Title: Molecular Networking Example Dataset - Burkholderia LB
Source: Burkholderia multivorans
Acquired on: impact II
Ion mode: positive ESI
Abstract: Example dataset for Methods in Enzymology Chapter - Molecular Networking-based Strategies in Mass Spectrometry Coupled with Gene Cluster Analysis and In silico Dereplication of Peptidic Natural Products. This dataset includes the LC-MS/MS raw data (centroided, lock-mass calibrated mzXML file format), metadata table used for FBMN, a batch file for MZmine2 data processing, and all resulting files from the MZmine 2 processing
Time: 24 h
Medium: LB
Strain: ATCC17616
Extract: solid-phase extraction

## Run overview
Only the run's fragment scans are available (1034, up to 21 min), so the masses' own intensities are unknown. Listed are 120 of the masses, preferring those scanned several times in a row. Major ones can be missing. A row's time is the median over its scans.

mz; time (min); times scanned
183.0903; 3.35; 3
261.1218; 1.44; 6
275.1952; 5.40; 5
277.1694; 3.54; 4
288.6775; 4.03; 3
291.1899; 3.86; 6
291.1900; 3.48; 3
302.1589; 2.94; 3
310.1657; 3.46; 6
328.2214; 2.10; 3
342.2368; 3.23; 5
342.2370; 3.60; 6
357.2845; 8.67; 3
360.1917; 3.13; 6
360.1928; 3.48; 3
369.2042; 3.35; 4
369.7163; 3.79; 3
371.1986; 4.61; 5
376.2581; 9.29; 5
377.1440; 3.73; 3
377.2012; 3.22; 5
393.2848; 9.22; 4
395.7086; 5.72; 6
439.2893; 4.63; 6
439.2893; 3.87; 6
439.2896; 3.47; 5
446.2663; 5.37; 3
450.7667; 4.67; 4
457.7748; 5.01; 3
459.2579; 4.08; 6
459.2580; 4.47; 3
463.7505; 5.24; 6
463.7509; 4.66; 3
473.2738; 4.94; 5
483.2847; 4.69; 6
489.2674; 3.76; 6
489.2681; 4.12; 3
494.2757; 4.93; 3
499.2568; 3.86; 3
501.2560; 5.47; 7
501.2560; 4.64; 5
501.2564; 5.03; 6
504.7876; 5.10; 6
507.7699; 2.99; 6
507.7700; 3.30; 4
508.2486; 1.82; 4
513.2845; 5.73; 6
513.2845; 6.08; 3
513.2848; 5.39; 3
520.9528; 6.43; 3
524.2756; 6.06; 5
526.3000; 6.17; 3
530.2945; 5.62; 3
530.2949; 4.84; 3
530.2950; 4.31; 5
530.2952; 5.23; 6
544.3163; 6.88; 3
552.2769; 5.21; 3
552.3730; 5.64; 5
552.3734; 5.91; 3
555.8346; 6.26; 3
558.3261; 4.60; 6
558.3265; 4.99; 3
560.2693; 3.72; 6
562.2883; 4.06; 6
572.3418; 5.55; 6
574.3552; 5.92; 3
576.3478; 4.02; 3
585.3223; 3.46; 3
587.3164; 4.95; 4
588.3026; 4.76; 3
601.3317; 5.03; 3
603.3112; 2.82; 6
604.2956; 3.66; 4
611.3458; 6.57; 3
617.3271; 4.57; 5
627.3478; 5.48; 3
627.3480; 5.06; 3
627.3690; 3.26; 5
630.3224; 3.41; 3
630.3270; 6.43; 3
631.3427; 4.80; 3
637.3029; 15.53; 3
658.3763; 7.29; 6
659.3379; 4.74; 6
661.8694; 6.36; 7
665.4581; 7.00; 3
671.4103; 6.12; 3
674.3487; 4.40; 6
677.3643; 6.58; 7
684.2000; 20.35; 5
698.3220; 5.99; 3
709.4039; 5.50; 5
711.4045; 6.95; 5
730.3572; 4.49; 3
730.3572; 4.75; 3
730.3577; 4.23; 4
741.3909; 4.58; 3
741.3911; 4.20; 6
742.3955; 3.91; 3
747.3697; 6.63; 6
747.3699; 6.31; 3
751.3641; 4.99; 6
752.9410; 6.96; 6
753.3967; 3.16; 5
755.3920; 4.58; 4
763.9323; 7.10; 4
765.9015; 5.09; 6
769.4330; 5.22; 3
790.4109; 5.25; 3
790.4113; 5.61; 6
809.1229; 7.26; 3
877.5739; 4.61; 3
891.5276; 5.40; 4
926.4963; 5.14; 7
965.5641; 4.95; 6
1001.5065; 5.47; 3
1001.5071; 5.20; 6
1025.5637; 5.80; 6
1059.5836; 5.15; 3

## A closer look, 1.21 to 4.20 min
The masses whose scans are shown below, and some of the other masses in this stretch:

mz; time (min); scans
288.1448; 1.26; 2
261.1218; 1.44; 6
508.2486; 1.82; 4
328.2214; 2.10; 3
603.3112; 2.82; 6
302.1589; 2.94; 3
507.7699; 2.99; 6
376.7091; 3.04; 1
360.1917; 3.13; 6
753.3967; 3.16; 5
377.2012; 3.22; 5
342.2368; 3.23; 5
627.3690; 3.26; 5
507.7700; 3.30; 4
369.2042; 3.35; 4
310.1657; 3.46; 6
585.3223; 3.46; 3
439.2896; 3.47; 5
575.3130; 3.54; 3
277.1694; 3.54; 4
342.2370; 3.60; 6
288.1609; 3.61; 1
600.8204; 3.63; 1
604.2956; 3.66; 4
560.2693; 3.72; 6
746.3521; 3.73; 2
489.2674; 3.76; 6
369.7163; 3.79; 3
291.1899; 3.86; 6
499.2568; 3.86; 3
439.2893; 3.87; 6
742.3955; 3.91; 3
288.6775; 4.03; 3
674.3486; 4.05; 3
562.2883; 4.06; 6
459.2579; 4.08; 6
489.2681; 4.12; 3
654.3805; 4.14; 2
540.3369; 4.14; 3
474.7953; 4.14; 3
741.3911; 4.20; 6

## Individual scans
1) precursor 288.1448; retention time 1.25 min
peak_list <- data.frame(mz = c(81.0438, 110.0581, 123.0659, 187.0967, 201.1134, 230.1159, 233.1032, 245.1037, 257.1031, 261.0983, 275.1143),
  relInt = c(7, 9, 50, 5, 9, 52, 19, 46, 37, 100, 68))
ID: Precursor loses CH5N to 257.1031. Small ions: 81.0438 C4H5N2+. Formula: undetermined. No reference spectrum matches.

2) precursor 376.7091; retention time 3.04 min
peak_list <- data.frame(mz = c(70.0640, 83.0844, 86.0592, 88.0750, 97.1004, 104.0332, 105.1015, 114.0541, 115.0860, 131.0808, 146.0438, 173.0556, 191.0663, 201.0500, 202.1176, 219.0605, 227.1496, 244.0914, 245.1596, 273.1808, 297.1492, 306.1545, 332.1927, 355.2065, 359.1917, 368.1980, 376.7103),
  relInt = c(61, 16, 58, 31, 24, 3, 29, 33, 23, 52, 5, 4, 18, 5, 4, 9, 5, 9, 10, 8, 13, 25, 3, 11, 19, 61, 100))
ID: Small ions: 131.0808 C5H11N2O2+, 115.0860 C5H11N2O+, 114.0541 C5H8NO2+, 105.1015 C4H13N2O+, 97.1004 C7H13+, 88.0750 C4H10NO+, 86.0592 C4H8NO+, 83.0844 C6H11+, 70.0640 C4H8N+. Commonly read as 70.0640 (proline immonium), though other structures fit. Formula: undetermined. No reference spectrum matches.

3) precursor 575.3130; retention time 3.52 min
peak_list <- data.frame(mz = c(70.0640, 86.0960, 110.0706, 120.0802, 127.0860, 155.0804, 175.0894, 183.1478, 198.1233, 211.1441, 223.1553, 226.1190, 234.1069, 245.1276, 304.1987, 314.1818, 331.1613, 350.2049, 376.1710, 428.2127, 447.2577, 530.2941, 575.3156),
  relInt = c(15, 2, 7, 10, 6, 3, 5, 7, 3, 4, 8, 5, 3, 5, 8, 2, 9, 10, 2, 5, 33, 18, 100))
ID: Likely formula C26H44N6O7 ([M+Na]+, ion C26H44N6NaO7+).
Candidates for C26H44N6O7 [M+Na]+, with the chance of each: CC(C)CC(N)C(=O)N1CCCC1C(=O)NC(C(=O)N1CCCC1C(=O)NC(CCC(N)=O)C(=O)O)C(C)C, p=0.28; CCC(C)C(N)C(=O)N1CCCC1C(=O)NC(C(=O)N1CCCC1C(=O)NC(CCC(N)=O)C(=O)O)C(C)C (in silico), p=0.05; something else, p=0.67
Fragment ions: m/z 575.3156 C26H44N6NaO7+ precursor; m/z 530.2941 C25H41N5NaO6+ (CH3NO lost); m/z 376.1710 C18H27NNaO6+ (C8H17N5O lost); m/z 234.1069 C8H16N3O5+; m/z 226.1190 C13H17NNaO+; m/z 155.0804 C7H11N2O2+; m/z 127.0860 C6H11N2O+; m/z 120.0802 C8H10N+; m/z 110.0706 C5H8N3+; m/z 86.0960 C5H12N+; m/z 70.0640 C4H8N+

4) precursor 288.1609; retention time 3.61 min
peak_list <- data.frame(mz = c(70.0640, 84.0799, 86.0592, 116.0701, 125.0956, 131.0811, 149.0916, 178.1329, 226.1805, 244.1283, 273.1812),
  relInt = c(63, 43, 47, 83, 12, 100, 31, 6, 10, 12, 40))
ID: Small ions: 116.0701 C5H10NO2+, 86.0592 C4H8NO+, 84.0799 C5H10N+, 70.0640 C4H8N+. Commonly read as 84.0799 (lysine or pipecolate immonium), 70.0640 (proline immonium), though other structures fit. Formula: undetermined. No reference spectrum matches.

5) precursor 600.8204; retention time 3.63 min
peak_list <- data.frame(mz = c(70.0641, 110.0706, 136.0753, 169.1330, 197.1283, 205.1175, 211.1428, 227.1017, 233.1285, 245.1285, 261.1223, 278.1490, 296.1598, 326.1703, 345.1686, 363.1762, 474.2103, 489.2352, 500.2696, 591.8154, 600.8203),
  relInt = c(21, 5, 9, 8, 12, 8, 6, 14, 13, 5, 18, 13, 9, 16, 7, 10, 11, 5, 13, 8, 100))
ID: Small ions: 169.1330 C9H17N2O+, 136.0753 C8H10NO+, 70.0641 C4H8N+. Commonly read as 136.0753 (tyrosine immonium), 70.0641 (proline immonium), though other structures fit. Formula: undetermined. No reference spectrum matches.

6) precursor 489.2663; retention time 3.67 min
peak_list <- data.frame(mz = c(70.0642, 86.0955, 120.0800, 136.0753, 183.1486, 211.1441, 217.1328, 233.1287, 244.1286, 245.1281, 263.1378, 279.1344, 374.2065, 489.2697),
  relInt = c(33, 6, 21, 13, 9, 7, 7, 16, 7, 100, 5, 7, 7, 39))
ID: [M+H]+ of C25H36N4O6; a weak lead is CC(C)CC(N)C(=O)N1CCCC1C(=O)NC(Cc1ccc(O)cc1)C(=O)N1CCCC1C(=O)O or something close to it.
Candidates for C25H36N4O6 [M+H]+, with the chance of each: CC(C)CC(N)C(=O)N1CCCC1C(=O)NC(Cc1ccc(O)cc1)C(=O)N1CCCC1C(=O)O, p=0.37; CCC(C)C(N)C(=O)N1CCCC1C(=O)NC(Cc1ccc(O)cc1)C(=O)N1CCCC1C(=O)O (in silico), p=0.05; something else, p=0.58
Fragment ions: m/z 489.2697 C25H37N4O6+ precursor; m/z 374.2065 C20H28N3O4+ (C5H9NO2 lost); m/z 263.1378 C14H19N2O3+; m/z 245.1281 C14H17N2O2+; m/z 244.1286 C10H18N3O4+; m/z 233.1287 C13H17N2O2+; m/z 217.1328 C13H17N2O+; m/z 211.1441 C11H19N2O2+; m/z 136.0753 C8H10NO+; m/z 120.0800 C8H10N+; m/z 86.0955 C5H12N+; m/z 70.0642 C4H8N+

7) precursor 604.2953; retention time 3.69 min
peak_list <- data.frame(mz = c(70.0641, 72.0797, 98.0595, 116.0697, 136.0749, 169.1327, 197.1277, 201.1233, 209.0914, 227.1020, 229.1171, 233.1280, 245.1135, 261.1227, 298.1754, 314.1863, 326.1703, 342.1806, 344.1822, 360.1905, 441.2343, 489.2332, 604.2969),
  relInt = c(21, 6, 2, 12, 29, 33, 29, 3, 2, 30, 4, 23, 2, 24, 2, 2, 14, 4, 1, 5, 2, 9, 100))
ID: [M+H]+ of C29H41N5O9; probably beta-casochemotide-1, CC(C)C(NC(=O)C1CCCN1C(=O)C(N)Cc1ccc(O)cc1)C(=O)NC(CCC(=O)O)C(=O)N1CCCC1C(=O)O or a near isomer.
Fragment ions: m/z 604.2969 C29H42N5O9+ precursor; m/z 489.2332 C24H33N4O7+ (C5H9NO2 lost); m/z 360.1905 C19H26N3O4+; m/z 342.1806 C19H24N3O3+; m/z 326.1703 C15H24N3O5+; m/z 298.1754 C14H24N3O4+; m/z 261.1227 C14H17N2O3+; m/z 233.1280 C13H17N2O2+; m/z 229.1171 C10H17N2O4+; m/z 227.1020 C10H15N2O4+; m/z 209.0914 C10H13N2O3+; m/z 201.1233 C9H17N2O3+; m/z 197.1277 C10H17N2O2+; m/z 169.1327 C9H17N2O+; m/z 136.0749 C8H10NO+; m/z 116.0697 C5H10NO2+; m/z 98.0595 C5H8NO+; m/z 72.0797 C4H10N+; m/z 70.0641 C4H8N+

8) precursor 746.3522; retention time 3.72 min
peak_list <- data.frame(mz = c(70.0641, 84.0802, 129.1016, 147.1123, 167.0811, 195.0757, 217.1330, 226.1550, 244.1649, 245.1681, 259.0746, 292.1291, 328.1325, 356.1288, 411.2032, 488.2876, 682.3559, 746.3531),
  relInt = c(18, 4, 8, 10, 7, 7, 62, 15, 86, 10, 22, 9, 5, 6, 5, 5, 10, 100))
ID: Likely formula C35H51N7O9S ([M+H]+, ion C35H52N7O9S+). Class: Polypeptides.
Candidates for C35H51N7O9S [M+H]+, with the chance of each: CS(=O)CCC(NC(=O)C1CCC(=O)N1)C(=O)N1CCCC1C(=O)NC(Cc1ccccc1)C(=O)N1CCCC1C(=O)NC(CCCCN)C(=O)O (in silico), p=0.20; something else, p=0.80
Fragment ions: m/z 746.3531 C35H52N7O9S+ precursor; m/z 244.1649 C11H22N3O3+; m/z 217.1330 C13H17N2O+; m/z 195.0757 C9H11N2O3+; m/z 167.0811 C8H11N2O2+; m/z 147.1123 C6H15N2O2+; m/z 129.1016 C6H13N2O+; m/z 84.0802 C5H10N+; m/z 70.0641 C4H8N+

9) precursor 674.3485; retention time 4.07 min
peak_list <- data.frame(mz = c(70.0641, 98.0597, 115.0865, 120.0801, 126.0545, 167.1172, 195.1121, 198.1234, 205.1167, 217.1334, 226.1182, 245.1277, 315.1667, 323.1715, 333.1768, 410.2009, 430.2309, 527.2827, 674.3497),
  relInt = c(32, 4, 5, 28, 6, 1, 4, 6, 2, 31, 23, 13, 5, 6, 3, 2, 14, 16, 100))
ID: [M+H]+ of C32H47N7O9; probably CC(C)C(NC(=O)C(CO)NC(=O)C(CCC(N)=O)NC(=O)C1CCCN1C(=O)C1CCCN1C(=O)C(N)Cc1ccccc1)C(=O)O or a near isomer. Class: Polypeptides.
Fragment ions: m/z 674.3497 C32H48N7O9+ precursor; m/z 430.2309 C23H32N3O5+; m/z 410.2009 C18H28N5O6+; m/z 245.1277 C14H17N2O2+; m/z 226.1182 C10H16N3O3+; m/z 217.1334 C13H17N2O+; m/z 205.1167 C8H17N2O4+; m/z 198.1234 C9H16N3O2+; m/z 195.1121 C10H15N2O2+; m/z 167.1172 C9H15N2O+; m/z 126.0545 C6H8NO2+; m/z 120.0801 C8H10N+; m/z 115.0865 C5H11N2O+; m/z 98.0597 C5H8NO+; m/z 70.0641 C4H8N+

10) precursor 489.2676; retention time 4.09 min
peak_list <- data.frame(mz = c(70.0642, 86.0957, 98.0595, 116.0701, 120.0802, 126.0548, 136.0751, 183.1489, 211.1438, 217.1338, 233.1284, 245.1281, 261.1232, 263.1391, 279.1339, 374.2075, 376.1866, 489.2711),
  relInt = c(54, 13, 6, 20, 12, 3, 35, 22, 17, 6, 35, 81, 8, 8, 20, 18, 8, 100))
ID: [M+H]+ of C25H36N4O6; a weak lead is CC(C)CC(N)C(=O)N1CCCC1C(=O)NC(Cc1ccc(O)cc1)C(=O)N1CCCC1C(=O)O or something close to it. Class: Polypeptides.
Candidates for C25H36N4O6 [M+H]+, with the chance of each: CC(C)CC(N)C(=O)N1CCCC1C(=O)NC(Cc1ccc(O)cc1)C(=O)N1CCCC1C(=O)O, p=0.11; something else, p=0.89
Fragment ions: m/z 489.2711 C25H37N4O6+ precursor; m/z 279.1339 C14H19N2O4+; m/z 263.1391 C14H19N2O3+; m/z 261.1232 C14H17N2O3+; m/z 245.1281 C14H17N2O2+; m/z 233.1284 C13H17N2O2+; m/z 211.1438 C11H19N2O2+; m/z 136.0751 C8H10NO+; m/z 126.0548 C6H8NO2+; m/z 120.0802 C8H10N+; m/z 116.0701 C5H10NO2+; m/z 98.0595 C5H8NO+; m/z 86.0957 C5H12N+; m/z 70.0642 C4H8N+

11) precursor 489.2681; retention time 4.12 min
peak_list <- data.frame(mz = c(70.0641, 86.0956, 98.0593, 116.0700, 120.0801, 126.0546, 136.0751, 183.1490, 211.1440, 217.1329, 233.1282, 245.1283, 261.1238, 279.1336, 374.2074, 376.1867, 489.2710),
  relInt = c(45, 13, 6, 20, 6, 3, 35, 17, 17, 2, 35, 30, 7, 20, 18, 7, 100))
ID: [M+H]+ of C25H36N4O6; a weak lead is CC(C)CC(N)C(=O)N1CCCC1C(=O)NC(Cc1ccc(O)cc1)C(=O)N1CCCC1C(=O)O or something close to it. Class: Polypeptides.
Candidates for C25H36N4O6 [M+H]+, with the chance of each: CC(C)CC(N)C(=O)N1CCCC1C(=O)NC(Cc1ccc(O)cc1)C(=O)N1CCCC1C(=O)O, p=0.11; something else, p=0.89
Fragment ions: m/z 489.2710 C25H37N4O6+ precursor; m/z 279.1336 C14H19N2O4+; m/z 261.1238 C17H15N3+•; m/z 245.1283 C14H17N2O2+; m/z 233.1282 C13H17N2O2+; m/z 217.1329 C13H17N2O+; m/z 211.1440 C11H19N2O2+; m/z 136.0751 C8H10NO+; m/z 126.0546 C6H8NO2+; m/z 120.0801 C8H10N+; m/z 116.0700 C5H10NO2+; m/z 98.0593 C5H8NO+; m/z 86.0956 C5H12N+; m/z 70.0641 C4H8N+

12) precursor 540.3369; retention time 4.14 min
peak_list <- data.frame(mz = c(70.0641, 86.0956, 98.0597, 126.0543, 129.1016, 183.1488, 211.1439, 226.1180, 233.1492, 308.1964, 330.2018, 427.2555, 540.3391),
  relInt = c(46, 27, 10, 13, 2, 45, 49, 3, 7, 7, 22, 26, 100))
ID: [M+H]+ of C26H45N5O7; a weak lead is CCC(C)C(N)C(=O)N1CCCC1C(=O)N1CCCC1C(=O)NC(CC(C)C)C(=O)NC(C(=O)O)C(C)O or something close to it. Class: Polypeptides.
Candidates for C26H45N5O7 [M+H]+, with the chance of each: CCC(C)C(N)C(=O)N1CCCC1C(=O)N1CCCC1C(=O)NC(CC(C)C)C(=O)NC(C(=O)O)C(C)O, p=0.28; CCC(C)C(N)C(=O)N1CCCC1C(=O)N1CCCC1C(=O)NC(C(=O)NC(C(=O)O)C(C)O)C(C)CC (in silico), p=0.03; CC(C)CC(N)C(=O)N1CCCC1C(=O)N1CCCC1C(=O)NC(CC(C)C)C(=O)NC(C(=O)O)C(C)O (in silico), p=0.03; something else, p=0.66
Fragment ions: m/z 540.3391 C26H46N5O7+ precursor; m/z 233.1492 C10H21N2O4+; m/z 226.1180 C10H16N3O3+; m/z 211.1439 C11H19N2O2+; m/z 129.1016 C6H13N2O+; m/z 126.0543 C6H8NO2+; m/z 98.0597 C5H8NO+; m/z 86.0956 C5H12N+; m/z 70.0641 C4H8N+

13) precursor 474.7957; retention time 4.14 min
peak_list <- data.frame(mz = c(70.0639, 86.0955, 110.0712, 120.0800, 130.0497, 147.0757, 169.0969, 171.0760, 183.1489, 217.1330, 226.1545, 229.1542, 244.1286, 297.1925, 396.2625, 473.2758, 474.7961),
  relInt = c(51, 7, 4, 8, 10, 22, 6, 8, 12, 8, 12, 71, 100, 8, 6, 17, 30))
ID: Small ions: 147.0757 C5H11N2O3+, 130.0497 C5H8NO3+, 120.0800 C8H10N+, 86.0955 C5H12N+, 70.0639 C4H8N+. Commonly read as 70.0639 (proline immonium), though other structures fit. Formula: undetermined. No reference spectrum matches.

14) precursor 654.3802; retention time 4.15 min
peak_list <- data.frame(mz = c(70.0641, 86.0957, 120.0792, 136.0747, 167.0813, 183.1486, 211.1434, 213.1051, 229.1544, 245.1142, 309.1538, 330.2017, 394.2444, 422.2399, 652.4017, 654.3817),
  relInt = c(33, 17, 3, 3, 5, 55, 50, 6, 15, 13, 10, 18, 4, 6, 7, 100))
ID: Best ion formula, uncertain: C30H52N7O9+.
Candidates for C30H51N7O9 [M+H]+, with the chance of each: CC(C)CC(NC(=O)C1CCCN1C(=O)C1CCCN1C(=O)C(CC(C)C)NC(=O)C(N)CC(N)=O)C(=O)NC(C(=O)O)C(C)O, p=0.16; CCC(C)C(NC(=O)C(N)CC(N)=O)C(=O)N1CCCC1C(=O)N1CCCC1C(=O)NC(CC(C)C)C(=O)NC(C(=O)O)C(C)O, p=0.06; CC(C)CC(N)C(=O)N1CCCC1C(=O)N1CCCC1C(=O)NCC(=O)NC(CO)C(=O)NC(CC(C)C)C(=O)NC(C)C(=O)O, p=0.06; something else, p=0.72
Fragment ions: m/z 654.3817 C30H52N7O9+ precursor; m/z 422.2399 C20H32N5O5+; m/z 245.1142 C11H13N6O+; m/z 229.1544 C11H21N2O3+; m/z 211.1434 C11H19N2O2+; m/z 167.0813 C8H11N2O2+; m/z 136.0747 C8H10NO+; m/z 120.0792 C8H10N+; m/z 86.0957 C5H12N+; m/z 70.0641 C4H8N+

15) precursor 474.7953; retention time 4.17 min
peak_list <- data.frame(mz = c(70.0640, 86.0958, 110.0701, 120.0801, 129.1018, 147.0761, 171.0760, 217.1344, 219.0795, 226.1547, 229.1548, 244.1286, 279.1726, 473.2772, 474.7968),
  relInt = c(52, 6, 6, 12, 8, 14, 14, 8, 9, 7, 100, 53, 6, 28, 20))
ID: Small ions: 129.1018 C6H13N2O+, 120.0801 C8H10N+, 110.0701 C5H8N3+, 86.0958 C5H12N+, 70.0640 C4H8N+. Commonly read as 70.0640 (proline immonium), though other structures fit. Formula: undetermined. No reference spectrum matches.

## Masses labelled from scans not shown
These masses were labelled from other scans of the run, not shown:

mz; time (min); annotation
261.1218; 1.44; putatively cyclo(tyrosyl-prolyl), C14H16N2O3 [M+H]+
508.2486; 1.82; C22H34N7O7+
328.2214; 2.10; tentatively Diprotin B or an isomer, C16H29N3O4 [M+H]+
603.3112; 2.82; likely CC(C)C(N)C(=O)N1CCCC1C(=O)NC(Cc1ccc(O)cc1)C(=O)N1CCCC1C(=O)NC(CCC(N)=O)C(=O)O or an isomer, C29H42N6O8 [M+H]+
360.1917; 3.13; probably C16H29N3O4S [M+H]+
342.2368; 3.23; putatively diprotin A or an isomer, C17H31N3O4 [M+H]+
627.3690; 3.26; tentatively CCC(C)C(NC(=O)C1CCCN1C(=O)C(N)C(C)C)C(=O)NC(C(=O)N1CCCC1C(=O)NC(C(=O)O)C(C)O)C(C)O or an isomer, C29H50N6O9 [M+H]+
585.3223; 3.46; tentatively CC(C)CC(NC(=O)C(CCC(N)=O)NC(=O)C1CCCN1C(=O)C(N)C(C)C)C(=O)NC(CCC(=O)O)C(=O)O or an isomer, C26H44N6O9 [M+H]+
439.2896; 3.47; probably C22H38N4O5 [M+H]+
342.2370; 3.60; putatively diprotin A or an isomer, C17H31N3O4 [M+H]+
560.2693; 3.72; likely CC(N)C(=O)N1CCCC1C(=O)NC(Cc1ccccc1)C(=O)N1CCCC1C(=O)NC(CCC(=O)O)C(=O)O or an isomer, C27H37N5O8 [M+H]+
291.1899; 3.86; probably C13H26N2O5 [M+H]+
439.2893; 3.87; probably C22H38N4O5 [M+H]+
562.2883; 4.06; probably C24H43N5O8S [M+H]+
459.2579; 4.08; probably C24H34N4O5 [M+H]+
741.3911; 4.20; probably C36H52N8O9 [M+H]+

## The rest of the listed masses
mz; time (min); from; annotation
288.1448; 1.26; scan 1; unlabelled
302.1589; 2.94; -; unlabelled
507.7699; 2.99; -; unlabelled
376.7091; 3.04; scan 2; unlabelled
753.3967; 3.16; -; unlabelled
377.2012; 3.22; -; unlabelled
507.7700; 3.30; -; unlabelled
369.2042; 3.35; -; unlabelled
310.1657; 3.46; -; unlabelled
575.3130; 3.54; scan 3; probably C26H44N6O7 [M+Na]+
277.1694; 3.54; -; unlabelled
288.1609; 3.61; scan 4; unlabelled
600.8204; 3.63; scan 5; unlabelled
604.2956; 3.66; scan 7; likely beta-casochemotide-1 or an isomer, C29H41N5O9 [M+H]+
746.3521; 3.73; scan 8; probably C35H51N7O9S [M+H]+
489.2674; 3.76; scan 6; tentatively CC(C)CC(N)C(=O)N1CCCC1C(=O)NC(Cc1ccc(O)cc1)C(=O)N1CCCC1C(=O)O or an isomer, C25H36N4O6 [M+H]+
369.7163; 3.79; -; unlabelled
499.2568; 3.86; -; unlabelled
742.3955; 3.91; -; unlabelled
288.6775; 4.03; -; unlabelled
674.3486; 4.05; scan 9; likely CC(C)C(NC(=O)C(CO)NC(=O)C(CCC(N)=O)NC(=O)C1CCCN1C(=O)C1CCCN1C(=O)C(N)Cc1ccccc1)C(=O)O or an isomer, C32H47N7O9 [M+H]+
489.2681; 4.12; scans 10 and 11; tentatively CC(C)CC(N)C(=O)N1CCCC1C(=O)NC(Cc1ccc(O)cc1)C(=O)N1CCCC1C(=O)O or an isomer, C25H36N4O6 [M+H]+
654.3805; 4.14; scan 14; tentatively C30H52N7O9+
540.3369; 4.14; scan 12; tentatively CCC(C)C(N)C(=O)N1CCCC1C(=O)N1CCCC1C(=O)NC(CC(C)C)C(=O)NC(C(=O)O)C(C)O or an isomer, C26H45N5O7 [M+H]+
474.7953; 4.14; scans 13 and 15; unlabelled